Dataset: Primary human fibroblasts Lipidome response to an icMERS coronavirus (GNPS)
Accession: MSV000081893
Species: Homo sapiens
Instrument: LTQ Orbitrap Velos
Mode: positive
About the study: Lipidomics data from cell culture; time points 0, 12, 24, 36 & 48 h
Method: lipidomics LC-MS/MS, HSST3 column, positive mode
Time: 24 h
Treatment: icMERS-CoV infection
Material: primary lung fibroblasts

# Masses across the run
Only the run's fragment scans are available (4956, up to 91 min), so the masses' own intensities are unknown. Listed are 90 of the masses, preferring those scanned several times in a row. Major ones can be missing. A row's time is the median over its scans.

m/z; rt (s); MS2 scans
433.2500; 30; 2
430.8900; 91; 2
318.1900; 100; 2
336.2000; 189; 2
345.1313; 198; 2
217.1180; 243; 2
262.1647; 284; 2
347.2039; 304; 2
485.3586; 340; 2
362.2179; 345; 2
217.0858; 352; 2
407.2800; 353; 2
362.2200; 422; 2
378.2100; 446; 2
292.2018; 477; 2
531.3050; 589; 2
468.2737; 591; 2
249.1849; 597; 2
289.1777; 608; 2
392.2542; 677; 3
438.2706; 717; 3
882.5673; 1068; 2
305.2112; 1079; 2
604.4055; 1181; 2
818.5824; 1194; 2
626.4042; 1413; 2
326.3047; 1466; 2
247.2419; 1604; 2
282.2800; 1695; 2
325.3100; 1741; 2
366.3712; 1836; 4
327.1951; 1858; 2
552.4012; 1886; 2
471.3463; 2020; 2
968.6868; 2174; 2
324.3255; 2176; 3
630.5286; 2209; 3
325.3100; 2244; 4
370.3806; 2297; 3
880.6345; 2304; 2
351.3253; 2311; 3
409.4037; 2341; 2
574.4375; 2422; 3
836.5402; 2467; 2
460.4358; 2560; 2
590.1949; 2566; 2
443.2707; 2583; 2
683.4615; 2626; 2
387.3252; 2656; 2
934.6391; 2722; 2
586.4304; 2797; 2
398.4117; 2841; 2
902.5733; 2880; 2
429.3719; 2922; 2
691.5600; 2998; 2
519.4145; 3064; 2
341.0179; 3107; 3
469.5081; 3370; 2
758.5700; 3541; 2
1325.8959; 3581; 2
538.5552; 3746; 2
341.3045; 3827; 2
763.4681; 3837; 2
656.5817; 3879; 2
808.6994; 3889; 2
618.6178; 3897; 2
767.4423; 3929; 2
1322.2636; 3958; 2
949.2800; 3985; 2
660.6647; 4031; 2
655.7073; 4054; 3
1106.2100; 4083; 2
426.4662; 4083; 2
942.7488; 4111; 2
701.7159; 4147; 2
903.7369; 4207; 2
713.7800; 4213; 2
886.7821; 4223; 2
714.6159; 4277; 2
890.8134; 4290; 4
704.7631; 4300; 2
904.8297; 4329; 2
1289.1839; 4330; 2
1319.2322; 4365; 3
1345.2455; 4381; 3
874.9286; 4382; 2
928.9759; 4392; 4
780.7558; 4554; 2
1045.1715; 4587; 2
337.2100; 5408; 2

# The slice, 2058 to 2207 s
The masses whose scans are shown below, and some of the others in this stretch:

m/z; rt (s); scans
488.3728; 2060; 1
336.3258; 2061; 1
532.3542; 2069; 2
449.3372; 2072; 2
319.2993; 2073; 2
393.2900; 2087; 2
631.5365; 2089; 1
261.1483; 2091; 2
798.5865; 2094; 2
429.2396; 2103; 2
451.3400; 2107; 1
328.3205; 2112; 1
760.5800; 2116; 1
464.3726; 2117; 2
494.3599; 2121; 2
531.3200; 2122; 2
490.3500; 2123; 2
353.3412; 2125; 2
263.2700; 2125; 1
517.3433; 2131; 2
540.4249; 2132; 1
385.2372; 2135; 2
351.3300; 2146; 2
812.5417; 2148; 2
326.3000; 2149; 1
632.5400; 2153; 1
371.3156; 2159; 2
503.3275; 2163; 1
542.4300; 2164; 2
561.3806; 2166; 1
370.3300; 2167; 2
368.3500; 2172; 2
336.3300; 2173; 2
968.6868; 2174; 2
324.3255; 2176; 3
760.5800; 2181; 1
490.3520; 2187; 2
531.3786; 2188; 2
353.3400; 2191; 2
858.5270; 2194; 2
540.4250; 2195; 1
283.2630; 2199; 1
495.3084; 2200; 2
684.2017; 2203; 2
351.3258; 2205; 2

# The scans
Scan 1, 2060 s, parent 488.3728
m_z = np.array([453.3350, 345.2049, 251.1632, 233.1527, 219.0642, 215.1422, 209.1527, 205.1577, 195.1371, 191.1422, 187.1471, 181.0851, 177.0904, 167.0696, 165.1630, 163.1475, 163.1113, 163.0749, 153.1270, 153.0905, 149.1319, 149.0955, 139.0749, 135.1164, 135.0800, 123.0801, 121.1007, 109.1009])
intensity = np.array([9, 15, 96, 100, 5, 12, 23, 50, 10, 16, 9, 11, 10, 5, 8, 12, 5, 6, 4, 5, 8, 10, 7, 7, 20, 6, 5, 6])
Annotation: Ion formula C30H50NO4+; adduct and structure open.
Annotated peaks: 109.1009 C8H13+; 121.1007 C9H13+; 123.0801 C8H11O+; 135.0800 C9H11O+; 135.1164 C10H15+; 139.0749 C8H11O2+; 149.0955 C10H13O+; 149.1319 C11H17+; 153.0905 C9H13O2+; 153.1270 C10H17O+; 163.0749 C10H11O2+; 163.1113 C11H15O+; 163.1475 C12H19+; 165.1630 C12H21+; 167.0696 C9H11O3+; 177.0904 C11H13O2+; 181.0851 C10H13O3+; 187.1471 C14H19+; 191.1422 C13H19O+; 195.1371 C12H19O2+; 205.1577 C14H21O+; 209.1527 C13H21O2+; 215.1422 C15H19O+; 219.0642 C12H11O4+; 233.1527 C15H21O2+; 251.1632 C15H23O3+; 345.2049 C21H29O4+ (C9H21N lost); 453.3350 C30H45O3+ (H2O + NH3 lost)

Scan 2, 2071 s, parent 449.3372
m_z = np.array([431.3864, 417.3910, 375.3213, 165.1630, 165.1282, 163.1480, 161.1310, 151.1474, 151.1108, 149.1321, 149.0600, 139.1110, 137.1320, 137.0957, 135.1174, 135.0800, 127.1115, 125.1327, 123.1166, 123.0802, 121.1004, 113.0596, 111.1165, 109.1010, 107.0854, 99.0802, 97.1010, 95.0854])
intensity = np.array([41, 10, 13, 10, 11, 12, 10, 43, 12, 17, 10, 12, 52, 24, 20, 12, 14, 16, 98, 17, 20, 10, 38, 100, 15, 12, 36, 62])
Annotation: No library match. Candidate ion formulas, none certain: C26H45N2O4+, score 0.58. The first would be C26H44N2O4 as [M+H]+. Under C26H45N2O4+: assigned ions: 165.1630 C12H21+, 163.1480 C12H19+, 151.1474 C11H19+, 151.1108 C10H15O+, 149.1321 C11H17+, 149.0600 C9H9O2+, 139.1110 C9H15O+, 137.1320 C10H17+, 137.0957 C9H13O+, 135.1174 C10H15+, 135.0800 C9H11O+, 127.1115 C8H15O+, 125.1327 C9H17+, 123.1166 C9H15+, 123.0802 C8H11O+, 121.1004 C9H13+, 113.0596 C6H9O2+, 111.1165 C8H15+, 109.1010 C8H13+, 107.0854 C8H11+, 99.0802 C6H11O+, 97.1010 C7H13+, 95.0854 C7H11+.

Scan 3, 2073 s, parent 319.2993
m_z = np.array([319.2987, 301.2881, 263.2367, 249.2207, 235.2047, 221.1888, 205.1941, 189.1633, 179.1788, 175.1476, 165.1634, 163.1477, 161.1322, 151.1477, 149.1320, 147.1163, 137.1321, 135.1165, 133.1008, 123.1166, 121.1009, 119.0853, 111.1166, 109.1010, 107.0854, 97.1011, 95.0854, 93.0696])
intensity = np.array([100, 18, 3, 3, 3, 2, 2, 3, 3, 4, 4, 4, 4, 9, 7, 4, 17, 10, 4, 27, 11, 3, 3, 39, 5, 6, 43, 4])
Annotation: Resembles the [M+H-H2O]+ spectrum of FA 18:2 (m/z 263.2369); the precursor differs by +C4H8. Ion formula C22H39O+. Likely change: C4H8 more (longer chain).
Annotated peaks: 93.0696 C7H9+; 95.0854 C7H11+; 97.1011 C7H13+; 107.0854 C8H11+; 109.1010 C8H13+; 111.1166 C8H15+; 119.0853 C9H11+; 121.1009 C9H13+ (C13H26O lost); 123.1166 C9H15+ (C13H24O lost); 133.1008 C10H13+ (C12H26O lost); 135.1165 C10H15+ (C12H24O lost); 137.1321 C10H17+ (C12H22O lost); 147.1163 C11H15+ (C11H24O lost); 149.1320 C11H17+ (C11H22O lost); 151.1477 C11H19+ (C11H20O lost); 161.1322 C12H17+ (C10H22O lost); 163.1477 C12H19+ (C10H20O lost); 165.1634 C12H21+ (C10H18O lost); 175.1476 C13H19+ (C9H20O lost); 179.1788 C13H23+ (C9H16O lost); 189.1633 C14H21+ (C8H18O lost); 205.1941 C15H25+ (C7H14O lost); 263.2367 C18H31O+ (C4H8 lost); 301.2881 C22H37+ (H2O lost); 319.2987 C22H39O+ (precursor)

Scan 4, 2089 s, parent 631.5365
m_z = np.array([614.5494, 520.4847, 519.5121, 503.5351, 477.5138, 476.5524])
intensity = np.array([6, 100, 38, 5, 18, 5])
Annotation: Reads as inorganic or metal-containing ion.

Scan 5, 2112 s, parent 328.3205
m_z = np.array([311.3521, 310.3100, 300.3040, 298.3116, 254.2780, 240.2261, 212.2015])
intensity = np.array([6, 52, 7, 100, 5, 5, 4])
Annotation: Ion formula C20H42NO2+; adduct and structure open.
Annotated peaks: 212.2015 C13H26NO+ (C7H16O lost); 298.3116 C19H40NO+ (CH2O lost); 310.3100 C20H40NO+ (H2O lost)
Ranked candidates for C20H41NO2 [M+H]+: N,N-Dimethylsphingosine, CCCCCCCCCCCCCC=CC(O)C(CO)N(C)C, p=20%; 6-(tetradecylamino)hexanoic acid, CCCCCCCCCCCCCCNCCCCCC(=O)O, p=9%; NAE 18:0, CCCCCCCCCCCCCCCCCC(=O)NCCO, p=6%; something else, p=65%

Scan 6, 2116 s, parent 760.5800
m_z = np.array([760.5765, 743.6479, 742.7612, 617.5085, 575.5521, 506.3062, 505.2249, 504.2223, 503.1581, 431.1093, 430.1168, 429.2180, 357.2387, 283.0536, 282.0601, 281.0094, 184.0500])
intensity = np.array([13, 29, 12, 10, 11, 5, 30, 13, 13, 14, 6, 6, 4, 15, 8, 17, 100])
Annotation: Best ion formula, uncertain: C42H83NO8P+. This scan alone may not settle the call.

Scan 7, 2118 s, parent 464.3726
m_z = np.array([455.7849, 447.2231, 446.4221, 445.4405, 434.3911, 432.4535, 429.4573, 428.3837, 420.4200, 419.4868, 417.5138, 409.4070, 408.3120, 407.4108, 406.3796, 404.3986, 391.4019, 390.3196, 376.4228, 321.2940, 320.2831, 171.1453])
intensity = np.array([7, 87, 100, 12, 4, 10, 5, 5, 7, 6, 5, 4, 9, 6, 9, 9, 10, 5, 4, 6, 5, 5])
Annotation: Best ion formula, uncertain: C28H50NO4+. This scan alone may not settle the call. Much of the strong signal is not assigned to this ion.

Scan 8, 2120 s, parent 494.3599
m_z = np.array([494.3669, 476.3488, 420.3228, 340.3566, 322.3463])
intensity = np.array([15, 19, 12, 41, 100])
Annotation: [M+H]+ of LPE O-20:1, C25H52NO6P.
Annotated peaks: 322.3463 C22H44N+ (C3H9O6P lost); 340.3566 C22H46NO+ (C3H7O5P lost); 420.3228 C22H47NO4P+ (C3H6O2 lost); 476.3488 C25H51NO5P+ (H2O lost)

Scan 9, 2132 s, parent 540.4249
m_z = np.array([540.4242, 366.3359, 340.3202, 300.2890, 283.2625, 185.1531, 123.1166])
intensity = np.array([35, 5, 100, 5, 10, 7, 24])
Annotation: Likely formula C31H57NO6 ([M+H]+, ion C31H58NO6+). Likely class: Fatty Acyls.
Annotated peaks: 123.1166 C9H15+; 185.1531 C11H21O2+; 283.2625 C18H35O2+; 300.2890 C18H38NO2+; 340.3202 C21H42NO2+; 366.3359 C23H44NO2+ (C8H14O4 lost); 540.4242 C31H58NO6+ (precursor)
Ranked candidates for C31H57NO6 [M+H]+: CCCCCCCCCCCCCCCC(=O)OCCN1C(C)(C)CC(OC(=O)CCC(=O)O)CC1(C)C (in silico), p=22%; something else, p=78%

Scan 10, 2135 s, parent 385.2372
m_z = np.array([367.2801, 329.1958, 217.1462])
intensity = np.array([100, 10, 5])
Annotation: Ion formula C24H33O4+; adduct and structure open. This scan alone may not settle the call. Much of the strong signal is not assigned to this ion.

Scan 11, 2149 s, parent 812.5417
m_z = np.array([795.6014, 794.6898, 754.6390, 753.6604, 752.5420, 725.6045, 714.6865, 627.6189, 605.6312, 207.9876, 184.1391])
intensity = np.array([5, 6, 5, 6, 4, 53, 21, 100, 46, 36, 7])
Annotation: Best ion formula, uncertain: C44H79NO10P+. Much of the strong signal is not assigned to this ion.

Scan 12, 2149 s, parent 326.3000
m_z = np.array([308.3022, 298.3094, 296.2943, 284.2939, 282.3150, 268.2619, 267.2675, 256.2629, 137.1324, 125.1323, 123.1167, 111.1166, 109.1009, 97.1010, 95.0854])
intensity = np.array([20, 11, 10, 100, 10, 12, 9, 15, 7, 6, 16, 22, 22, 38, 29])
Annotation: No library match. Formula: undetermined. Fragments with one fitting formula: 125.1323 C9H17+, 123.1167 C9H15+, 111.1166 C8H15+, 109.1009 C8H13+, 97.1010 C7H13+, 95.0854 C7H11+.

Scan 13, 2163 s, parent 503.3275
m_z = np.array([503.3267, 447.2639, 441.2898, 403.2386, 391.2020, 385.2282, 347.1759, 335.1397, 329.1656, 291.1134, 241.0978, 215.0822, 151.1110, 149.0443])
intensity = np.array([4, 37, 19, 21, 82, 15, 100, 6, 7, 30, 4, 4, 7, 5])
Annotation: Likely formula C30H47O4P ([M+H]+, ion C30H48O4P+). Likely class: Benzene and substituted derivatives.
Annotated peaks: 151.1110 C10H15O+; 215.0822 C10H16O3P+; 241.0978 C12H18O3P+; 291.1134 C16H20O3P+; 335.1397 C18H24O4P+ (C12H24 lost); 347.1759 C20H28O3P+ (C10H20O lost); 391.2020 C22H32O4P+ (C8H16 lost); 403.2386 C24H36O3P+ (C6H12O lost); 447.2639 C26H40O4P+ (C4H8 lost); 503.3267 C30H48O4P+ (precursor)
Ranked candidates for C30H47O4P [M+H]+: bis(2,4-ditert-butylphenyl) 2-hydroxyethyl phosphite, CC(C)(C)c1ccc(OP(OCCO)Oc2ccc(C(C)(C)C)cc2C(C)(C)C)c(C(C)(C)C)c1, p=24%; something else, p=76%

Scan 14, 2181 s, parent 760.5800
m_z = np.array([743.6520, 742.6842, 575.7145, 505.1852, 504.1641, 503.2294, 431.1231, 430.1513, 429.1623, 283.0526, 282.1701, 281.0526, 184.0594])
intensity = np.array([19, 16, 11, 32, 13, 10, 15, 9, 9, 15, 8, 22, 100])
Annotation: Best ion formula, uncertain: C42H83NO8P+. This scan alone may not settle the call.

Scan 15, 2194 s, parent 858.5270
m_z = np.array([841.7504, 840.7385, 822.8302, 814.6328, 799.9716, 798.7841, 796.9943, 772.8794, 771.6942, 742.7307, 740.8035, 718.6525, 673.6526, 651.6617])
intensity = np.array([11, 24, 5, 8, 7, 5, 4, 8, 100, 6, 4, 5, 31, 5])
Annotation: Best ion formula, uncertain: C46H78NNaO10P+. This scan alone may not settle the call. Much of the strong signal is not assigned to this ion.

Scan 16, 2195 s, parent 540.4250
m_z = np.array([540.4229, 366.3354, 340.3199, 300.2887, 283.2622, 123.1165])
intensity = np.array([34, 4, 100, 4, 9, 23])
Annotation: Likely formula C31H57NO6 ([M+H]+, ion C31H58NO6+). Likely class: Fatty Acyls.
Annotated peaks: 123.1165 C9H15+; 283.2622 C18H35O2+; 300.2887 C18H38NO2+; 340.3199 C21H42NO2+; 366.3354 C23H44NO2+ (C8H14O4 lost); 540.4229 C31H58NO6+ (precursor)
Ranked candidates for C31H57NO6 [M+H]+: CCCCCCCCCCCCCCCC(=O)OCCN1C(C)(C)CC(OC(=O)CCC(=O)O)CC1(C)C (in silico), p=22%; something else, p=78%

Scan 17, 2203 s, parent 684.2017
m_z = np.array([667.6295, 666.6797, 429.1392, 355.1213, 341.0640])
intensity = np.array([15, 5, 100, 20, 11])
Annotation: Reads as siloxane background ion. This scan alone may not settle the call.

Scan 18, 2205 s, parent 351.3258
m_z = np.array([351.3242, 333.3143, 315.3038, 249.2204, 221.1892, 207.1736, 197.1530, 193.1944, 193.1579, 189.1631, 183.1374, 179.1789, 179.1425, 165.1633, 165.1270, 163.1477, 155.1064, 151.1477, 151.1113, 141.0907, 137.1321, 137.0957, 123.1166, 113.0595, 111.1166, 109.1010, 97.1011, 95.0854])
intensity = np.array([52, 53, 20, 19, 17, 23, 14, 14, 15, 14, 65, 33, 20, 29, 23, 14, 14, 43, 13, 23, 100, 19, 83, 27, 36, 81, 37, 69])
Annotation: Ion formula C23H43O2+; adduct and structure open.
Annotated peaks: 95.0854 C7H11+; 97.1011 C7H13+; 109.1010 C8H13+; 111.1166 C8H15+; 113.0595 C6H9O2+; 123.1166 C9H15+; 137.0957 C9H13O+; 137.1321 C10H17+; 141.0907 C8H13O2+; 151.1113 C10H15O+; 151.1477 C11H19+; 155.1064 C9H15O2+ (C14H28 lost); 163.1477 C12H19+ (C11H24O2 lost); 165.1270 C11H17O+ (C12H26O lost); 165.1633 C12H21+ (C11H22O2 lost); 179.1425 C12H19O+ (C11H24O lost); 179.1789 C13H23+ (C10H20O2 lost); 183.1374 C11H19O2+ (C12H24 lost); 189.1631 C14H21+; 193.1579 C13H21O+ (C10H22O lost); 193.1944 C14H25+ (C9H18O2 lost); 197.1530 C12H21O2+ (C11H22 lost); 207.1736 C14H23O+ (C9H20O lost); 221.1892 C15H25O+ (C8H18O lost); 249.2204 C17H29O+ (C6H14O lost); 315.3038 C23H39+ (2 H2O lost); 333.3143 C23H41O+ (H2O lost); 351.3242 C23H43O2+ (precursor)

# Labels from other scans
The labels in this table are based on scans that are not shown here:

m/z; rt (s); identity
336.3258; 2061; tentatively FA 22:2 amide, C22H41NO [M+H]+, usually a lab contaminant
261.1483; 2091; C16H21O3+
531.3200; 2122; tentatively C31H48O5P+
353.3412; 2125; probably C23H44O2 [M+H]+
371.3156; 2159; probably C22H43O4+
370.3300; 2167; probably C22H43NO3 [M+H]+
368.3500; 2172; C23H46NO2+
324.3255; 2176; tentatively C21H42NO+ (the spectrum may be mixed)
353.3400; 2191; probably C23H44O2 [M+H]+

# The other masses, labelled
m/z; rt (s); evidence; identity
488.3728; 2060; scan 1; C30H50NO4+
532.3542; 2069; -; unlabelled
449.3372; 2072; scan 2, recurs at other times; unlabelled (perhaps background, or a peak's tail)
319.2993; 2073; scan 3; C22H39O+
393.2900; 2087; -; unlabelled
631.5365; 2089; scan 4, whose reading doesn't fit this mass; unlabelled
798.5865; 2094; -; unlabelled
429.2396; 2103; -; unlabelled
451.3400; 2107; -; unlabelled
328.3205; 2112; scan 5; C20H42NO2+
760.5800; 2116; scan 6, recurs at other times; tentatively C42H83NO8P+ (perhaps background, or a peak's tail)
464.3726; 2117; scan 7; tentatively C28H50NO4+ (the spectrum may be mixed)
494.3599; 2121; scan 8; LPE O-20:1, C25H52NO6P [M+H]+
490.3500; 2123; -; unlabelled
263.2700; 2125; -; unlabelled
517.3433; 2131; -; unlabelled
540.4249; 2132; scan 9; probably C31H57NO6 [M+H]+
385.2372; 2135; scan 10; probably C24H33O4+ (the spectrum may be mixed)
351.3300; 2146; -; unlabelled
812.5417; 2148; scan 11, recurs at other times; tentatively C44H79NO10P+ (the spectrum may be mixed) (perhaps background, or a peak's tail)
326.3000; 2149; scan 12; unlabelled
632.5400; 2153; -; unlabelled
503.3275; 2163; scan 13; probably C30H47O4P [M+H]+
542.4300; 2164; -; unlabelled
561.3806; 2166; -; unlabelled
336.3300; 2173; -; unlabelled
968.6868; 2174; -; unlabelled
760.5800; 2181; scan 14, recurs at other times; tentatively C42H83NO8P+ (perhaps background, or a peak's tail)
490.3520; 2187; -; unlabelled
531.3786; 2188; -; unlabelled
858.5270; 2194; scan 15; tentatively C46H78NNaO10P+ (the spectrum may be mixed)
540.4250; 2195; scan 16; probably C31H57NO6 [M+H]+
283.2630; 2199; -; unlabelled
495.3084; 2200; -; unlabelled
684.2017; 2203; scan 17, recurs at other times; probably a siloxane background ion (perhaps background, or a peak's tail)
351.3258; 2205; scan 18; C23H43O2+